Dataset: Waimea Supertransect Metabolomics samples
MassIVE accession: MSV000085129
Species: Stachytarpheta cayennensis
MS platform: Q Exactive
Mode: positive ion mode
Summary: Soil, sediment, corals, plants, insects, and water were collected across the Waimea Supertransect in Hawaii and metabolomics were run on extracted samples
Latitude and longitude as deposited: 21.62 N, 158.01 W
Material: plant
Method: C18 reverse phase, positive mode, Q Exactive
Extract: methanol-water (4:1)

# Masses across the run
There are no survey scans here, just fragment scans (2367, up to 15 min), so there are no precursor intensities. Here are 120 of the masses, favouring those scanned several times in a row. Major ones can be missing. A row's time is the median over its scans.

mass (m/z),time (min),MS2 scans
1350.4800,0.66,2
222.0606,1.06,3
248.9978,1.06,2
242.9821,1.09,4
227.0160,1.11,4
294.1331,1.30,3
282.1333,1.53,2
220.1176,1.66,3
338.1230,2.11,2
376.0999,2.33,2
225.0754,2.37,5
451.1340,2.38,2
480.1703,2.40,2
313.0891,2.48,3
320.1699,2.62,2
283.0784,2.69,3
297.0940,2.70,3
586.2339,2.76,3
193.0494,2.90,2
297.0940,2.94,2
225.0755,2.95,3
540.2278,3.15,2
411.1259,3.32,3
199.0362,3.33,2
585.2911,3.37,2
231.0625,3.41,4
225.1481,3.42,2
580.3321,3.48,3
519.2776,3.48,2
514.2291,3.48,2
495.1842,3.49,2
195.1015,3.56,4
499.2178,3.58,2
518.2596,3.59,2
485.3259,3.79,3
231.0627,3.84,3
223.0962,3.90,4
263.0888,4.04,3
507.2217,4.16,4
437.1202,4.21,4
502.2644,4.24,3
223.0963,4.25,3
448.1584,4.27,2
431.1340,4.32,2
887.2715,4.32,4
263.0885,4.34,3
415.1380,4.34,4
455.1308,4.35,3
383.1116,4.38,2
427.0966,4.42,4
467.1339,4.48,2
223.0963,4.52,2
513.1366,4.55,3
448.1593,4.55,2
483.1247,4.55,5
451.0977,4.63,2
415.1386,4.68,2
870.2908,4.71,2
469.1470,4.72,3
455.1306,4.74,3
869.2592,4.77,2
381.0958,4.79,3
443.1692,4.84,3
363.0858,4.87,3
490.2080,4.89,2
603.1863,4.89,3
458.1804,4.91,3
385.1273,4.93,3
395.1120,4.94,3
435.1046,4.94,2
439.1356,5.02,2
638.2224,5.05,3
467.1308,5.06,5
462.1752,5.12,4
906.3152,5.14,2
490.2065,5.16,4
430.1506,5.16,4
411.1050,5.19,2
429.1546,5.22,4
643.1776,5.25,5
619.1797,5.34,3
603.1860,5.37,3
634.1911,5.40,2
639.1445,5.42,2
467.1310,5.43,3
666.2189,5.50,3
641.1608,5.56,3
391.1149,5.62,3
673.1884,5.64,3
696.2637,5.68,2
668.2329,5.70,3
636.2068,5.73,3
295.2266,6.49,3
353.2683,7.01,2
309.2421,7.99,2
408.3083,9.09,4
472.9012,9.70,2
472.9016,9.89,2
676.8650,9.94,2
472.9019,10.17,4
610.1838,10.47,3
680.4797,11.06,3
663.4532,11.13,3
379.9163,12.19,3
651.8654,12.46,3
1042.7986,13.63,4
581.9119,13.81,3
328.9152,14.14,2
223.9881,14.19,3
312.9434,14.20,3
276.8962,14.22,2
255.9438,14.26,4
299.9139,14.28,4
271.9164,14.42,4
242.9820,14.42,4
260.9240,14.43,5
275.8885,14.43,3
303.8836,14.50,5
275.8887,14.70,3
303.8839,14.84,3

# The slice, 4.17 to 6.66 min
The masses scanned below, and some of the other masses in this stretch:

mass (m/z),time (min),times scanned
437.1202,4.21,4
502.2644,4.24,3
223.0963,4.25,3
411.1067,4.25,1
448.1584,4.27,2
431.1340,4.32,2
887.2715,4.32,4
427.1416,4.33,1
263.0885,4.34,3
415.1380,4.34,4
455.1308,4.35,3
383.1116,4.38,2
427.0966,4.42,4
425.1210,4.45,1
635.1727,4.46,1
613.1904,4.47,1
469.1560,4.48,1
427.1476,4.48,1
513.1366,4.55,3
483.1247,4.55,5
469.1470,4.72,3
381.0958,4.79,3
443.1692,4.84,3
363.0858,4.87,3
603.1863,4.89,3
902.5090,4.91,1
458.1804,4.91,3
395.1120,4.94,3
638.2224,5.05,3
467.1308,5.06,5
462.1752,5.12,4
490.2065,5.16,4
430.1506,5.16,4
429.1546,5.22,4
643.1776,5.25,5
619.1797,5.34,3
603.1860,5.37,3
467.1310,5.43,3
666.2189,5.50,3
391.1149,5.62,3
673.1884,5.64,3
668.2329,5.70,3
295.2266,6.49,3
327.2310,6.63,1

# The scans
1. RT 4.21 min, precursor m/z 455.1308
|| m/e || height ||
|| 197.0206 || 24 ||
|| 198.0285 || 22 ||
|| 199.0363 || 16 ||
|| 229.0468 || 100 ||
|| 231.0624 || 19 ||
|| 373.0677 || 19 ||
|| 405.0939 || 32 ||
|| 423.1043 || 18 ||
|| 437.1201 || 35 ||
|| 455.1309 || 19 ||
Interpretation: Best ion formula, uncertain: C22H24NaO9+. Estimated probability 0.66.
Annotated peaks: 197.0206 C10H6NaO3+ | 198.0285 C10H7NaO3+• | 199.0363 C10H8NaO3+ | 229.0468 C11H10NaO4+ | 231.0624 C11H12NaO4+ | 423.1043 C21H20NaO8+ (loss of CH4O) | 437.1201 C22H22NaO8+ (loss of H2O) | 455.1309 C22H24NaO9+ precursor

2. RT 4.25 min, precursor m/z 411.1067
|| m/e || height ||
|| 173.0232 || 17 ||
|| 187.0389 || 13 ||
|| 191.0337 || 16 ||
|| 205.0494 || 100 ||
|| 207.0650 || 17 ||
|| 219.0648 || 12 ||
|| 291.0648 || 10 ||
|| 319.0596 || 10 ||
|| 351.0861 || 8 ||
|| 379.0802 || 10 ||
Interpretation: Best ion formula, uncertain: C22H19O8+. Estimated probability 0.52.
Annotated peaks: 187.0389 C11H7O3+ | 191.0337 C10H7O4+ | 205.0494 C11H9O4+ | 207.0650 C11H11O4+ | 219.0648 C12H11O4+ (loss of C10H8O4) | 291.0648 C18H11O4+ (loss of C4H8O4) | 319.0596 C19H11O5+ (loss of C3H8O3) | 351.0861 C20H15O6+ (loss of C2H4O2)

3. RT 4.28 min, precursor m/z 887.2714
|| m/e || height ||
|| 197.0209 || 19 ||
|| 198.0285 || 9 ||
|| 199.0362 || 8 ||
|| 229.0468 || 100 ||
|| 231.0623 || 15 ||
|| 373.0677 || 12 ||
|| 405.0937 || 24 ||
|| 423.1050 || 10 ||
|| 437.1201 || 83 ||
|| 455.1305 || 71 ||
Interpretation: Best ion formula, uncertain: C44H48NaO18+. Estimated probability 0.70.
Annotated peaks: 197.0209 C10H6NaO3+ | 199.0362 C10H8NaO3+ | 229.0468 C11H10NaO4+ | 231.0623 C11H12NaO4+ | 373.0677 C20H14NaO6+ | 423.1050 C21H20NaO8+ | 437.1201 C22H22NaO8+ | 455.1305 C22H24NaO9+

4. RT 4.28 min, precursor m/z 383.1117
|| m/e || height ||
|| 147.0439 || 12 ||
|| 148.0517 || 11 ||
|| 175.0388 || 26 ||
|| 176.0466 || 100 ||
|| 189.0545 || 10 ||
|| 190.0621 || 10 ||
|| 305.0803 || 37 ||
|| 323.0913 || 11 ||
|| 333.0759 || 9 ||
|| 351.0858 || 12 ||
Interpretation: Likely formula C21H18O7 ([M+H]+, ion C21H19O7+). Estimated probability 0.73.
Annotated peaks: 147.0439 C9H7O2+ | 148.0517 C9H8O2+• | 175.0388 C10H7O3+ | 176.0466 C10H8O3+• | 189.0545 C11H9O3+ (loss of C10H10O4) | 190.0621 C11H10O3+• | 305.0803 C19H13O4+ (loss of C2H6O3) | 323.0913 C19H15O5+ (loss of C2H4O2) | 333.0759 C20H13O5+ | 351.0858 C20H15O6+ (loss of CH4O)

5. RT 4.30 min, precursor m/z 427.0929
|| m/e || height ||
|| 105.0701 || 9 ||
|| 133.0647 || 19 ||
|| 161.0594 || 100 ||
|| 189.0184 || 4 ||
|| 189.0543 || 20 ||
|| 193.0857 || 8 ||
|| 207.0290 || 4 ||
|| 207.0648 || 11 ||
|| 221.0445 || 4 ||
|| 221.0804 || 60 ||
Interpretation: Fragments with one fitting formula: 105.0701 C8H9+. Tentative formulas, best first: C18H21Cl2N4O4+, score 0.15.

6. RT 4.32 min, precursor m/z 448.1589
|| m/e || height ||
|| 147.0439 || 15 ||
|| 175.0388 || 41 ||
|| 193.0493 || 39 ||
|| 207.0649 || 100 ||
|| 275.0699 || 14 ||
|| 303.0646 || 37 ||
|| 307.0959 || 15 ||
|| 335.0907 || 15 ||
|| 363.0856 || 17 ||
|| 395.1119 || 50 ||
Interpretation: Likely metal adduct ion. Estimated probability 0.66.

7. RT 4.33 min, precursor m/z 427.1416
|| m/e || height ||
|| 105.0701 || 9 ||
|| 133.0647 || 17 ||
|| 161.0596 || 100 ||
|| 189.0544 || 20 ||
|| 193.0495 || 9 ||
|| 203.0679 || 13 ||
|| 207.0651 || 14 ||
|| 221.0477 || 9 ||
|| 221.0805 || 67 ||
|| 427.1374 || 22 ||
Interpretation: Fragments with one fitting formula: 105.0701 C8H9+. Tentative formulas, best first: C20H27O8S+, score 0.47.

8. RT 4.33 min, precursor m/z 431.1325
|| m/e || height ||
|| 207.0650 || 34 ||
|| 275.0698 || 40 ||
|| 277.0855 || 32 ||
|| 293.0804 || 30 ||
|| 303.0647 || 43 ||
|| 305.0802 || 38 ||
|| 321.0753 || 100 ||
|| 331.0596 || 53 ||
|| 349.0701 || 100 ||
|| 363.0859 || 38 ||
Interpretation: Likely formula C22H22O9 ([M+H]+, ion C22H23O9+). Estimated probability 0.75.
Annotated peaks: 207.0650 C11H11O4+ | 277.0855 C18H13O3+ (loss of C4H10O6) | 293.0804 C18H13O4+ (loss of C4H10O5) | 303.0647 C19H11O4+ | 321.0753 C19H13O5+ | 331.0596 C20H11O5+ | 349.0701 C20H13O6+ | 363.0859 C21H15O6+

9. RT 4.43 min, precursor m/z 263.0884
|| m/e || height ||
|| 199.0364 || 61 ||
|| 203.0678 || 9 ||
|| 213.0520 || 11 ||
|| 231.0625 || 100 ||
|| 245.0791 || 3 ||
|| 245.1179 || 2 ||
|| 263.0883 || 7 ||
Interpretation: Best ion formula, uncertain: C12H16NaO5+. Another ion of the same compound would help confirm this. Estimated probability 0.80.
Annotated peaks: 203.0678 C10H12NaO3+ (loss of C2H4O2) | 231.0625 C11H12NaO4+ (loss of CH4O) | 263.0883 C12H16NaO5+ precursor

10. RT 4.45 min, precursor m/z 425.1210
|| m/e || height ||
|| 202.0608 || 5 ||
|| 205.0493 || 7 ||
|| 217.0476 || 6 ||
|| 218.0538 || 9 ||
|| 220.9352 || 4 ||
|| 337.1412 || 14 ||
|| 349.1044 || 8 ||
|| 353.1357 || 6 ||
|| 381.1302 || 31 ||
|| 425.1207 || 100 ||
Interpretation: Best ion formula, uncertain: C21H22NaO8+. Estimated probability 0.59.
Annotated peaks: 202.0608 C10H11NaO3+• | 205.0493 C11H9O4+ | 217.0476 C10H10NaO4+ | 337.1412 C19H22NaO4+ (loss of C2O4) | 349.1044 C19H18NaO5+ (loss of C2H4O3) | 353.1357 C19H22NaO5+ (loss of C2O3) | 381.1302 C20H22NaO6+ (loss of CO2) | 425.1207 C21H22NaO8+ precursor

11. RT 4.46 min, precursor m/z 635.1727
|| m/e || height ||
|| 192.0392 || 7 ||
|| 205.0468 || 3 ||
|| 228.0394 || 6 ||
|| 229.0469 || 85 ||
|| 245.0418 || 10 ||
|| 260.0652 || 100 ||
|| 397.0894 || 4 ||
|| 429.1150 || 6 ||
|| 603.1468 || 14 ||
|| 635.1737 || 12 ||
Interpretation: Best ion formula, uncertain: C31H32NaO13+. Estimated probability 0.66.
Annotated peaks: 229.0469 C11H10NaO4+ | 245.0418 C11H10NaO5+ | 260.0652 C12H13NaO5+• | 397.0894 C19H18NaO8+ | 429.1150 C20H22NaO9+ | 603.1468 C30H28NaO12+ (loss of CH4O) | 635.1737 C31H32NaO13+ precursor

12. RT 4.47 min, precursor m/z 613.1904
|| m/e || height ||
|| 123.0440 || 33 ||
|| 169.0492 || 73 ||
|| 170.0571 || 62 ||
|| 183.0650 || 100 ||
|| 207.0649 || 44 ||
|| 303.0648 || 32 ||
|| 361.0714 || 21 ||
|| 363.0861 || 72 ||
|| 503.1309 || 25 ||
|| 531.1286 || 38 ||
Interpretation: Likely formula C31H32O13 ([M+H]+, ion C31H33O13+). Estimated probability 0.86.
Annotated peaks: 123.0440 C7H7O2+ | 169.0492 C8H9O4+ | 170.0571 C8H10O4+• | 183.0650 C9H11O4+ | 207.0649 C11H11O4+ | 303.0648 C19H11O4+ | 361.0714 C21H13O6+ | 363.0861 C21H15O6+ | 531.1286 C29H23O10+

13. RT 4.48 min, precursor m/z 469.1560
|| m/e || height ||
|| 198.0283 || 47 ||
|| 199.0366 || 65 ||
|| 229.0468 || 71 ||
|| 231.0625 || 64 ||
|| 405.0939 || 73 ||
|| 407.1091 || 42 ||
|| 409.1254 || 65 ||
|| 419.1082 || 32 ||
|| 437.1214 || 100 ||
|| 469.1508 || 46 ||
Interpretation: Unknown.

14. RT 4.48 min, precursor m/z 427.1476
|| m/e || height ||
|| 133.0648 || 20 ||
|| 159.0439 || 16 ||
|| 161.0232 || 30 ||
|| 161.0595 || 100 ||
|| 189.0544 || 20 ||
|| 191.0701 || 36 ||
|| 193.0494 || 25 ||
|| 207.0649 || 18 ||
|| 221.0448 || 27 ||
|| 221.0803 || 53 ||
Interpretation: Probably not a sample metabolite as such: calcium adduct ion, CaC15H31O11+. Estimated probability 0.65.

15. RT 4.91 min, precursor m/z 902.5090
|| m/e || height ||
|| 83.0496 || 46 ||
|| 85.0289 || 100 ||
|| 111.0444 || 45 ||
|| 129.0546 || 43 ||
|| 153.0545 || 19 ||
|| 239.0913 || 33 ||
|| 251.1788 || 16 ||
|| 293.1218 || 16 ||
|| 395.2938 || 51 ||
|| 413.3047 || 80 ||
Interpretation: [M+NH4]+ of C45H72O17; a weak lead is CC1CCC2(OC1)OC1CC3C4CC=C5CC(OC6OC(CO)C(OC7OC(C)C(O)C(O)C7OC7OC(C)C(O)C(O)C7O)C(O)C6O)CCC5(C)C4CCC3(C)C1(O)C2C or something close to it. Estimated probability 0.51. Class: Steroids and steroid derivatives.
Annotated peaks: 83.0496 C5H7O+ | 85.0289 C4H5O2+ | 111.0444 C6H7O2+ | 129.0546 C6H9O3+ | 153.0545 C8H9O3+ | 239.0913 C12H15O5+ | 395.2938 C27H39O2+ | 413.3047 C27H41O3+

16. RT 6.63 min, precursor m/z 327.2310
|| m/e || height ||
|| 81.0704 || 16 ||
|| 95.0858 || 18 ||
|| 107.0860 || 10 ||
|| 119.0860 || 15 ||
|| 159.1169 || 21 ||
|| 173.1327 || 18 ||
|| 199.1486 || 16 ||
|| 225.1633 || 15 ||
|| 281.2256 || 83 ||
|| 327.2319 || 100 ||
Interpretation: Ion formula C22H31O2+; adduct and structure open. Estimated probability 0.99.
Annotated peaks: 81.0704 C6H9+ | 95.0858 C7H11+ | 107.0860 C8H11+ | 119.0860 C9H11+ | 159.1169 C12H15+ (loss of C10H16O2) | 173.1327 C13H17+ (loss of C9H14O2) | 199.1486 C15H19+ (loss of C7H12O2) | 225.1633 C17H21+ (loss of C5H10O2) | 327.2319 C22H31O2+ precursor

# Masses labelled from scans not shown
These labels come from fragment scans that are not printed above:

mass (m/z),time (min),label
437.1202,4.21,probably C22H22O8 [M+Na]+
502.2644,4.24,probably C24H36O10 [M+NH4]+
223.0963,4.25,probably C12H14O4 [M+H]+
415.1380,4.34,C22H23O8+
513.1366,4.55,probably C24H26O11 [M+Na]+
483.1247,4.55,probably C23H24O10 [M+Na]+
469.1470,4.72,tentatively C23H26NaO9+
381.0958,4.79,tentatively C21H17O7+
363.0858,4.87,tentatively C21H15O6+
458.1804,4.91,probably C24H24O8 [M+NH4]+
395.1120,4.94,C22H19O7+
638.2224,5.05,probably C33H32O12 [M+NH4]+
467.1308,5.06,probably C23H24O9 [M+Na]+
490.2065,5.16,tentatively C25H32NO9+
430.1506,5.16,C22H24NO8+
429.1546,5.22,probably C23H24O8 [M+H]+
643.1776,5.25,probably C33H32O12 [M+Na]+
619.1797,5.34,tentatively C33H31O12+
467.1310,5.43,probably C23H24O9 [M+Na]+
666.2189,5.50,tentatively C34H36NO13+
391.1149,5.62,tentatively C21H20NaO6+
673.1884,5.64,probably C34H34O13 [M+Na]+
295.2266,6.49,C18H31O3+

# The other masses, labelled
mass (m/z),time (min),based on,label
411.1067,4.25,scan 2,tentatively C22H19O8+
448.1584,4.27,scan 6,probably a metal adduct ion
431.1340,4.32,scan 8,probably C22H22O9 [M+H]+
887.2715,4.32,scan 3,tentatively C44H48NaO18+
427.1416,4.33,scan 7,unlabelled
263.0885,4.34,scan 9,tentatively C12H16NaO5+
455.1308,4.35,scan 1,tentatively C22H24NaO9+
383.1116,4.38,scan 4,probably C21H18O7 [M+H]+
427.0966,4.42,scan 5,unlabelled
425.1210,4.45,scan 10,tentatively C21H22NaO8+
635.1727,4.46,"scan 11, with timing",probably [M+Na]+ of the molecule that gives 613.1904 (C31H32O13)
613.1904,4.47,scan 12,probably C31H32O13 [M+H]+
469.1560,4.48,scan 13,unlabelled
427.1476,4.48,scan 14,probably a calcium adduct ion
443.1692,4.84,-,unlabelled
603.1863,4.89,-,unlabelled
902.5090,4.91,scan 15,"tentatively CC1CCC2(OC1)OC1CC3C4CC=C5CC(OC6OC(CO)C(OC7OC(C)C(O)C(O)C7OC7OC(C)C(O)C(O)C7O)C(O)C6O)CCC5(C)C4CCC3(C)C1(O)C2C or an isomer, C45H72O17 [M+NH4]+"
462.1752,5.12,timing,probably [M+NH4]+ of the molecule that gives 467.1308 (C23H24O9)
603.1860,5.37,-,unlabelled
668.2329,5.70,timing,probably [M+NH4]+ of the molecule that gives 673.1884 (C34H34O13)
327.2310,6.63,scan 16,C22H31O2+

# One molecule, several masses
- At 4.47 min, 2 masses probably come from one molecule, C31H32O13: 613.1904 [M+H]+ and 635.1727 [M+Na]+.
- At 5.06 min, 2 masses probably come from one molecule, C23H24O9: 467.1308 [M+Na]+ and 462.1752 [M+NH4]+.
- At 5.64 min, 2 masses probably come from one molecule, C34H34O13: 673.1884 [M+Na]+ and 668.2329 [M+NH4]+.